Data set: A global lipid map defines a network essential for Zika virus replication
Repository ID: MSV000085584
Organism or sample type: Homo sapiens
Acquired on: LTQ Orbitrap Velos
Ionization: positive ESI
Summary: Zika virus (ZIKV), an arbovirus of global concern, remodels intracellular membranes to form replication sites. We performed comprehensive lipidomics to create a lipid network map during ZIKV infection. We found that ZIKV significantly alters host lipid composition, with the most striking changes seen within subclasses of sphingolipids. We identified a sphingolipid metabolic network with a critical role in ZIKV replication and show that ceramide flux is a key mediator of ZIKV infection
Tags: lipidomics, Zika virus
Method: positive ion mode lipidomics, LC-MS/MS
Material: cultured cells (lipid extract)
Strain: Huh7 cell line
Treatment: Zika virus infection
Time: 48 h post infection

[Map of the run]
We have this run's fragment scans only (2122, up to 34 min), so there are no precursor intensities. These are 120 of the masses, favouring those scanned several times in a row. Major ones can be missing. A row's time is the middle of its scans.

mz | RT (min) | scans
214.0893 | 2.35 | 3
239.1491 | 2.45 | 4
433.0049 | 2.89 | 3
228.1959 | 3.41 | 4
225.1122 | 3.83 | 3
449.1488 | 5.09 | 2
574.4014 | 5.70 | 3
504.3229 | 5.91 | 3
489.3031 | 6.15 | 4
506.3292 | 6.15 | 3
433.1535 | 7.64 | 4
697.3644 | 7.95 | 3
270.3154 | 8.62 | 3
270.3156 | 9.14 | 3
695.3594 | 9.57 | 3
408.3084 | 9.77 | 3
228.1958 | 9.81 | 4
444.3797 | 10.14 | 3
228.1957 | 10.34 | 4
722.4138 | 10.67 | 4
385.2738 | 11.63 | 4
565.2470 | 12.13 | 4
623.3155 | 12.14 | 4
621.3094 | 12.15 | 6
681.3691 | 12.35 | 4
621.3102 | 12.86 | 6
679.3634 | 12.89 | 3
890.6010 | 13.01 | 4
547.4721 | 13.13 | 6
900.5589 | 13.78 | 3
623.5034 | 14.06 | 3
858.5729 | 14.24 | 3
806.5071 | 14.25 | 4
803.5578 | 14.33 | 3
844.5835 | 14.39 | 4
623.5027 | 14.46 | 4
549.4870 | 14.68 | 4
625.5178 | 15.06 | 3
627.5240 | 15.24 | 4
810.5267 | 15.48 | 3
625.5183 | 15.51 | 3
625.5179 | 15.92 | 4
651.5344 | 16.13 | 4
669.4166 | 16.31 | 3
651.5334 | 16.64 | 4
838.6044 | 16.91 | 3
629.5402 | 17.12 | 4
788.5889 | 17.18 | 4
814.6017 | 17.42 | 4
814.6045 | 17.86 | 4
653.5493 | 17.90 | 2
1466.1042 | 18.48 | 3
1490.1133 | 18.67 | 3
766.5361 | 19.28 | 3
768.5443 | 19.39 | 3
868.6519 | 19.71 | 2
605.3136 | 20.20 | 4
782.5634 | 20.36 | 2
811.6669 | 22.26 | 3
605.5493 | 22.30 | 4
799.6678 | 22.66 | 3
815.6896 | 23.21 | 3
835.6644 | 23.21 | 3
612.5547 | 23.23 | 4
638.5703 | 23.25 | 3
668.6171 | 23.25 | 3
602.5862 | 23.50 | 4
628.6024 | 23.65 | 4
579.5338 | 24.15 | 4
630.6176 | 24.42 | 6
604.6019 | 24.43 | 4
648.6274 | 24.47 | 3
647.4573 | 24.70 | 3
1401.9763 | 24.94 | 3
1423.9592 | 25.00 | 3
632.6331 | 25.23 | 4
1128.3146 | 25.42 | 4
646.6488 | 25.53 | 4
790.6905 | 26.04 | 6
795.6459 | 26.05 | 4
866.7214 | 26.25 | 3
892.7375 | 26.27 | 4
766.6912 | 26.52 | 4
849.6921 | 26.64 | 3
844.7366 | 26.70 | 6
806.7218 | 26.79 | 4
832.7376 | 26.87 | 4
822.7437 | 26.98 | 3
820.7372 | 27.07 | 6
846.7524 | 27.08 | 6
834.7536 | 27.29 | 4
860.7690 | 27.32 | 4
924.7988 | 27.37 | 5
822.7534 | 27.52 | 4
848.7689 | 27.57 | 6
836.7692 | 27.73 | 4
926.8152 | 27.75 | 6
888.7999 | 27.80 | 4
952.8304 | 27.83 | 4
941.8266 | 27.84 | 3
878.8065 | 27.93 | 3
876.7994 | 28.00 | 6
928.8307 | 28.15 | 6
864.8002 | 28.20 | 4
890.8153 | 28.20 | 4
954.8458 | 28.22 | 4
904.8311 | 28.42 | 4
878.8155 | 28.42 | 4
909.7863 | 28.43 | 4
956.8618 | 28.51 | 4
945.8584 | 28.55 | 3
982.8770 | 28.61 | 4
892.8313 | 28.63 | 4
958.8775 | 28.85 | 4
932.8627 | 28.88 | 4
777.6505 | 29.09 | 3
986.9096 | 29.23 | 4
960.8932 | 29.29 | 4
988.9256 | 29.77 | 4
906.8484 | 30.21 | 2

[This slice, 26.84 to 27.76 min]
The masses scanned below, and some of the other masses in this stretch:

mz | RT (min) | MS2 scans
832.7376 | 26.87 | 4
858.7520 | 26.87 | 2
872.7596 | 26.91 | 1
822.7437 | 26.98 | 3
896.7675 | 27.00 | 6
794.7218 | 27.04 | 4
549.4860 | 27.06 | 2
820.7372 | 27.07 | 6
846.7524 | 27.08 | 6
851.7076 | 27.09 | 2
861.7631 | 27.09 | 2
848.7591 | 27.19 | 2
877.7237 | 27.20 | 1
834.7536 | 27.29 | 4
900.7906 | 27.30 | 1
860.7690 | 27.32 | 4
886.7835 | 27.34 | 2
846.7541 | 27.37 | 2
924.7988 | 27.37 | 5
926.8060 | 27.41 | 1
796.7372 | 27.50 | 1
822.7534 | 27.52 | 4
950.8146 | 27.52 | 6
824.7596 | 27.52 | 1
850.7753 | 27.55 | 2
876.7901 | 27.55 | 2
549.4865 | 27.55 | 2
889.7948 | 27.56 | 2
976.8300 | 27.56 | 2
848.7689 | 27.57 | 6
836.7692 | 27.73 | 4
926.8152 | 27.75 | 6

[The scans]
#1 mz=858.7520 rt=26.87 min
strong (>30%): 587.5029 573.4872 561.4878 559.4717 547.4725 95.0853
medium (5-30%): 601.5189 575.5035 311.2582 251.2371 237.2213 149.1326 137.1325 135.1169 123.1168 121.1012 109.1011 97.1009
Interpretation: triacylglycerol; TG 51:4; C54H96O6; [M+NH4]+.
Peak assignments: m/z 601.5189 C39H69O4+ | m/z 587.5029 C38H67O4+ | m/z 575.5035 C37H67O4+ | m/z 573.4872 C37H65O4+ | m/z 561.4878 C36H65O4+ | m/z 559.4717 C36H63O4+ | m/z 547.4725 C35H63O4+ | m/z 311.2582 C19H35O3+ | m/z 251.2371 C17H31O+ | m/z 237.2213 C16H29O+ | m/z 149.1326 C11H17+ | m/z 137.1325 C10H17+ | m/z 135.1169 C10H15+ | m/z 123.1168 C9H15+ | m/z 121.1012 C9H13+ | m/z 109.1011 C8H13+ | m/z 97.1009 C7H13+ | m/z 95.0853 C7H11+

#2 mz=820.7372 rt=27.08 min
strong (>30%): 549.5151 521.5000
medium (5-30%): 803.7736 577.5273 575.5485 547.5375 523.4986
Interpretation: Ion formula probably C51H98NO6+. A better scan would help confirm this.

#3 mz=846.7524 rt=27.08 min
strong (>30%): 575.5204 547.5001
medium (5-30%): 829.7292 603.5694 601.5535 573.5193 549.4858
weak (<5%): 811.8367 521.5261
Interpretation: Composition C53H100NO6+; not identified further. A better scan would help confirm this.

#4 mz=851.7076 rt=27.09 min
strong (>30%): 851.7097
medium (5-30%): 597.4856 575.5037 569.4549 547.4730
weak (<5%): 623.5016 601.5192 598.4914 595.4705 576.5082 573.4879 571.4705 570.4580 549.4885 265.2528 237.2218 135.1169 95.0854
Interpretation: Ion C53H96NaO6+, likely [M+Na]+ of C53H96O6; structure open.
Peak assignments: m/z 851.7097 C53H96NaO6+ precursor | m/z 623.5016 C39H68NaO4+ | m/z 601.5192 C39H69O4+ | m/z 595.4705 C37H64NaO4+ | m/z 575.5037 C37H67O4+ | m/z 573.4879 C37H65O4+ | m/z 549.4885 C35H65O4+ | m/z 547.4730 C35H63O4+ | m/z 265.2528 C18H33O+ | m/z 237.2218 C16H29O+ | m/z 135.1169 C10H15+ | m/z 95.0854 C7H11+

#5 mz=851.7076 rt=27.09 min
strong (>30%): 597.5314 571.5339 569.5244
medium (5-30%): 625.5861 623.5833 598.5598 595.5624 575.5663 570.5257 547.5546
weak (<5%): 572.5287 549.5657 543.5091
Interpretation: Composition C53H96NaO6+; not identified further. A better scan would help confirm this.

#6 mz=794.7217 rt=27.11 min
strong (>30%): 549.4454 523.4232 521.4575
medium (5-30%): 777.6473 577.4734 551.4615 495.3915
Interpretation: Ion formula probably C49H96NO6+.
Peak assignments: m/z 523.4232 C31H57NO5+• | m/z 521.4575 C33H61O4+ | m/z 495.3915 C29H53NO5+•

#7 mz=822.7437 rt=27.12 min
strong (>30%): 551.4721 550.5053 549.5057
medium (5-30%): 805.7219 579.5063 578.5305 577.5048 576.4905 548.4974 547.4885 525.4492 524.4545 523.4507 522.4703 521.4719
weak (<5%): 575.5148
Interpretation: Ion formula probably C51H98NO6+. The selected precursor is its M+2 isotope peak.

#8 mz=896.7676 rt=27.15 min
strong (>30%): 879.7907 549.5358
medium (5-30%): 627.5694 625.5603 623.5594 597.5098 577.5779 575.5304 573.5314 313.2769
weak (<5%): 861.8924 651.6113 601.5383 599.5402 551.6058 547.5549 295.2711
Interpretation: Ion formula probably C57H102NO6+.

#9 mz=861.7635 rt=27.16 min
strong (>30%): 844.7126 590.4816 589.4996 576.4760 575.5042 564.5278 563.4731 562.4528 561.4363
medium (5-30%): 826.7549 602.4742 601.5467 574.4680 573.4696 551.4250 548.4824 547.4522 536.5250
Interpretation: Ion formula probably C53H101N2O6+. Another ion of the same compound would help confirm this.

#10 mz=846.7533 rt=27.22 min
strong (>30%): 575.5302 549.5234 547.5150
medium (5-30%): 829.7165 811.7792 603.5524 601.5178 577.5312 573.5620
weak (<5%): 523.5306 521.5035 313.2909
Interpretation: Elutes with scan 4, and the two masses fit one molecule, C53H96O6, as [M+Na]+ there and [M+NH4]+ here. So this ion is probably C53H100NO6+.

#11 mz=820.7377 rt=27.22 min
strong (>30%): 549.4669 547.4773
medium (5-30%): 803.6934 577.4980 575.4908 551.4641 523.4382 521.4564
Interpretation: Composition C51H98NO6+; not identified further. Much of the strong signal is not assigned to this ion.

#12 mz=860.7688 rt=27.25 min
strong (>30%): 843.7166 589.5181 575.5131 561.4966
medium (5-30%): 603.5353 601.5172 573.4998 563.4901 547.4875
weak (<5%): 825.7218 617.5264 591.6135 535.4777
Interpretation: Composition C54H102NO6+; not identified further. Likely class: Glycerolipids.
Peak assignments: m/z 603.5353 C39H71O4+ | m/z 601.5172 C39H69O4+ | m/z 589.5181 C38H69O4+ | m/z 563.4901 C35H65NO4+•

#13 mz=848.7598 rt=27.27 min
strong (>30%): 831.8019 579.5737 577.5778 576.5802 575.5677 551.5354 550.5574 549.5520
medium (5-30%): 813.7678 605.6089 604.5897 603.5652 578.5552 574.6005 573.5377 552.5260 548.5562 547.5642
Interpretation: Ion formula probably C53H100NO6+. The selected precursor is its M+2 isotope peak.

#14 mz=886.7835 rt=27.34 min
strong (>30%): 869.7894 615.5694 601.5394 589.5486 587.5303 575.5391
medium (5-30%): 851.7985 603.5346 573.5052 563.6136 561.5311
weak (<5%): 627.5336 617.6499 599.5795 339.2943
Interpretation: Ion formula probably C56H104NO6+.

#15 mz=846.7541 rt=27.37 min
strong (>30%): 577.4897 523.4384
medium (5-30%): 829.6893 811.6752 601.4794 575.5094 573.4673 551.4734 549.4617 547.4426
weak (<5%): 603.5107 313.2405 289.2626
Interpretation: Composition C53H100NO6+; not identified further. Much of the strong signal is not assigned to this ion.

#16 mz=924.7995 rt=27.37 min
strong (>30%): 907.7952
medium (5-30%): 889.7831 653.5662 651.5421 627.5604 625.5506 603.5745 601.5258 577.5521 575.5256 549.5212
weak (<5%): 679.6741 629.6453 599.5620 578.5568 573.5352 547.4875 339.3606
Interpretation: Ion formula probably C59H106NO6+. Likely class: Glycerolipids.
Peak assignments: m/z 907.7952 C59H105NO5+• | m/z 651.5421 C39H73NO6+• | m/z 603.5745 C43H73N+• | m/z 575.5256 C34H71O6+

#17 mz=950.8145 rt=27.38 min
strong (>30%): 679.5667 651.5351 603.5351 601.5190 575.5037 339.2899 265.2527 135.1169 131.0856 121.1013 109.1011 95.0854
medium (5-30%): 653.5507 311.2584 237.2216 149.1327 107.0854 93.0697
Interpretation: [M+NH4]+ of TG 58:7, C61H104O6 (rule-based lipid annotation).
Peak assignments: m/z 679.5667 C45H75O4+ | m/z 653.5507 C43H73O4+ | m/z 651.5351 C43H71O4+ | m/z 603.5351 C39H71O4+ | m/z 601.5190 C39H69O4+ | m/z 575.5037 C37H67O4+ | m/z 339.2899 C21H39O3+ | m/z 311.2584 C19H35O3+ | m/z 265.2527 C18H33O+ | m/z 237.2216 C16H29O+ | m/z 149.1327 C11H17+ | m/z 135.1169 C10H15+ | m/z 131.0856 C10H11+ | m/z 121.1013 C9H13+ | m/z 109.1011 C8H13+ | m/z 107.0854 C8H11+ | m/z 95.0854 C7H11+ | m/z 93.0697 C7H9+

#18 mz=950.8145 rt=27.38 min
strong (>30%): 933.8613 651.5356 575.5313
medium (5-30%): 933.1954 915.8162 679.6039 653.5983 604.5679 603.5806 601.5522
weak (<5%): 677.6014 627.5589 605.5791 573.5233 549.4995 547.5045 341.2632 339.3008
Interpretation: Ion formula probably C61H108NO6+.

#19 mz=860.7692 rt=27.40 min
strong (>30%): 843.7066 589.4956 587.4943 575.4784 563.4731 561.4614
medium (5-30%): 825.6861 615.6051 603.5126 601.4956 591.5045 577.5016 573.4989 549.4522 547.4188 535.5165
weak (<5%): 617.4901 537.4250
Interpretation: Composition C54H102NO6+; not identified further. Much of the strong signal is not assigned to this ion.

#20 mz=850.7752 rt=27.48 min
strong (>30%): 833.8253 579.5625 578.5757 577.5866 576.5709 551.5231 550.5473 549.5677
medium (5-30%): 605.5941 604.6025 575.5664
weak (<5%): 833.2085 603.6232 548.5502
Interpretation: Composition C53H102NO6+; not identified further. The selected precursor is its M+2 isotope peak.

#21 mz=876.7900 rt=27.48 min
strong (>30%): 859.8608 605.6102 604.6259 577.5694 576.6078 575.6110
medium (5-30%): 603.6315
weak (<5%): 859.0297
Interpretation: Ion formula probably C55H104NO6+. The selected precursor is its M+2 isotope peak.

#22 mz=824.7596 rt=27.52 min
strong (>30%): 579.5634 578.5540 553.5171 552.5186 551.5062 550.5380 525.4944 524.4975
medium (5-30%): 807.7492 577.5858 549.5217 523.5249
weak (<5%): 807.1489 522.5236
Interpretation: Ion formula probably C51H100NO6+. The selected precursor is its M+2 isotope peak.

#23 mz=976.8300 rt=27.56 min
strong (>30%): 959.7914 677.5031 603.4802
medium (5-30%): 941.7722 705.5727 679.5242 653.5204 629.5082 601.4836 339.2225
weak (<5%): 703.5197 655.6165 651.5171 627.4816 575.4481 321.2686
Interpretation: Composition C63H110NO6+; not identified further.

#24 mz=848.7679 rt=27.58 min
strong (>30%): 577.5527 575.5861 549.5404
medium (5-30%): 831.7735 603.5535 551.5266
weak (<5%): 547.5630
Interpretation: Composition C53H102NO6+; not identified further. A better scan would help confirm this.

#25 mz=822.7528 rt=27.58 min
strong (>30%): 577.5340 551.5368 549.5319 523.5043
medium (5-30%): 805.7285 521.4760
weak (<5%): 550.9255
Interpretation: Composition C51H100NO6+; not identified further. A better scan would help confirm this.

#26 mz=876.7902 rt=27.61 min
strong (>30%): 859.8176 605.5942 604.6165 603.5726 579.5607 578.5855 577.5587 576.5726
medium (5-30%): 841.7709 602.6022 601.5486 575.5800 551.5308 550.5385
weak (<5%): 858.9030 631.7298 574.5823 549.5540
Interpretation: Ion formula probably C55H104NO6+. The selected precursor is its M+2 isotope peak.

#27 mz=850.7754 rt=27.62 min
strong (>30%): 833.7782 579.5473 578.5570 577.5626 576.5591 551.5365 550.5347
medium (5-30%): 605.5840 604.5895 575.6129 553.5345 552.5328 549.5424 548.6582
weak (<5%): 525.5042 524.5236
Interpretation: Ion formula probably C53H102NO6+. The selected precursor is its M+2 isotope peak.

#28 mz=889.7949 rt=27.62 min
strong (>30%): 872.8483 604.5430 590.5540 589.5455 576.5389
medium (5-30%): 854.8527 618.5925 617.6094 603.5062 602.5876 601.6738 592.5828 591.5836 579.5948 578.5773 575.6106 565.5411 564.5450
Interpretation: Ion formula probably C55H105N2O6+. Another ion of the same compound would help confirm this.

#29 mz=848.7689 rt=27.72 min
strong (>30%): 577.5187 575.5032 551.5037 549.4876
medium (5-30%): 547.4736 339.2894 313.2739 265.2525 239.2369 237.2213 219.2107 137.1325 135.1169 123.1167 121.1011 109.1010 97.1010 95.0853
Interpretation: Level 3: TG 50:2 | C53H98O6 | [M+NH4]+.
Peak assignments: m/z 577.5187 C37H69O4+ | m/z 575.5032 C37H67O4+ | m/z 551.5037 C35H67O4+ | m/z 549.4876 C35H65O4+ | m/z 547.4736 C35H63O4+ | m/z 339.2894 C21H39O3+ | m/z 313.2739 C19H37O3+ | m/z 265.2525 C18H33O+ | m/z 239.2369 C16H31O+ | m/z 237.2213 C16H29O+ | m/z 219.2107 C16H27+ | m/z 137.1325 C10H17+ | m/z 135.1169 C10H15+ | m/z 123.1167 C9H15+ | m/z 121.1011 C9H13+ | m/z 109.1010 C8H13+ | m/z 97.1010 C7H13+ | m/z 95.0853 C7H11+

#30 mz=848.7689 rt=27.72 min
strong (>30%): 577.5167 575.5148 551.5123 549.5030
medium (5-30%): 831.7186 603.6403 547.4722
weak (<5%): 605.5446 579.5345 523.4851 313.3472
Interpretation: [M+NH4]+ of TG 50:2, C53H98O6 (rule-based lipid annotation).
Peak assignments: m/z 577.5167 C37H69O4+ | m/z 547.4722 C35H63O4+

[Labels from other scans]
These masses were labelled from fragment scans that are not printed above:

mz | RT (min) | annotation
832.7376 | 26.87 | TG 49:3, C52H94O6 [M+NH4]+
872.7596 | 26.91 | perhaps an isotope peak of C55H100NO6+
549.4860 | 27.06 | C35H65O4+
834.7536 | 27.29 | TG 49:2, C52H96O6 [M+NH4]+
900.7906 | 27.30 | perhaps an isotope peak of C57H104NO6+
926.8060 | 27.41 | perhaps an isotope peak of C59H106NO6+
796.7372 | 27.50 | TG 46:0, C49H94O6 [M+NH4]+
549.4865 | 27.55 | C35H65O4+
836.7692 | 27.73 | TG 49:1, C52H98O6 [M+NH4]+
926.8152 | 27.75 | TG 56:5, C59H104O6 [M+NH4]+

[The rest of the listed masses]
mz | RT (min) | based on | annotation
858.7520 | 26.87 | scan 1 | TG 51:4, C54H96O6 [M+NH4]+
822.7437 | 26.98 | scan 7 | perhaps an isotope peak of C51H98NO6+
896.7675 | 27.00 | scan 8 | tentatively C57H102NO6+
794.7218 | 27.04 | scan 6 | tentatively C49H96NO6+
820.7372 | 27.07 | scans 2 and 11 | tentatively C51H98NO6+
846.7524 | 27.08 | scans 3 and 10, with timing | probably [M+NH4]+ of the molecule that gives 851.7076 (C53H96O6)
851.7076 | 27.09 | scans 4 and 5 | probably C53H96O6 [M+Na]+
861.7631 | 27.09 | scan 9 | tentatively C53H101N2O6+
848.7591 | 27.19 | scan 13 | perhaps an isotope peak of C53H100NO6+
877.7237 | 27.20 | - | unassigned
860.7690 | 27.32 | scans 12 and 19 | C54H102NO6+
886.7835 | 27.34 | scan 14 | tentatively C56H104NO6+
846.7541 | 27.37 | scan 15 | probably C53H100NO6+ (the spectrum may be mixed)
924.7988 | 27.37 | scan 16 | tentatively C59H106NO6+
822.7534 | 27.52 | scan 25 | probably C51H100NO6+
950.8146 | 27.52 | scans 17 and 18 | TG 58:7, C61H104O6 [M+NH4]+
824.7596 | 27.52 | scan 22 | perhaps an isotope peak of C51H100NO6+
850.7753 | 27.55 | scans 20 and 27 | perhaps an isotope peak of C53H102NO6+
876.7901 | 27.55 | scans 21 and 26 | perhaps an isotope peak of C55H104NO6+
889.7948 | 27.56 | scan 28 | tentatively C55H105N2O6+
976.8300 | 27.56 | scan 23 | probably C63H110NO6+
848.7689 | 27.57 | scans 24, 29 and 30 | TG 50:2, C53H98O6 [M+NH4]+

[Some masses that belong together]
- At 27.09 min, 2 masses probably come from one molecule, C53H96O6: 851.7076 [M+Na]+ and 846.7524 [M+NH4]+.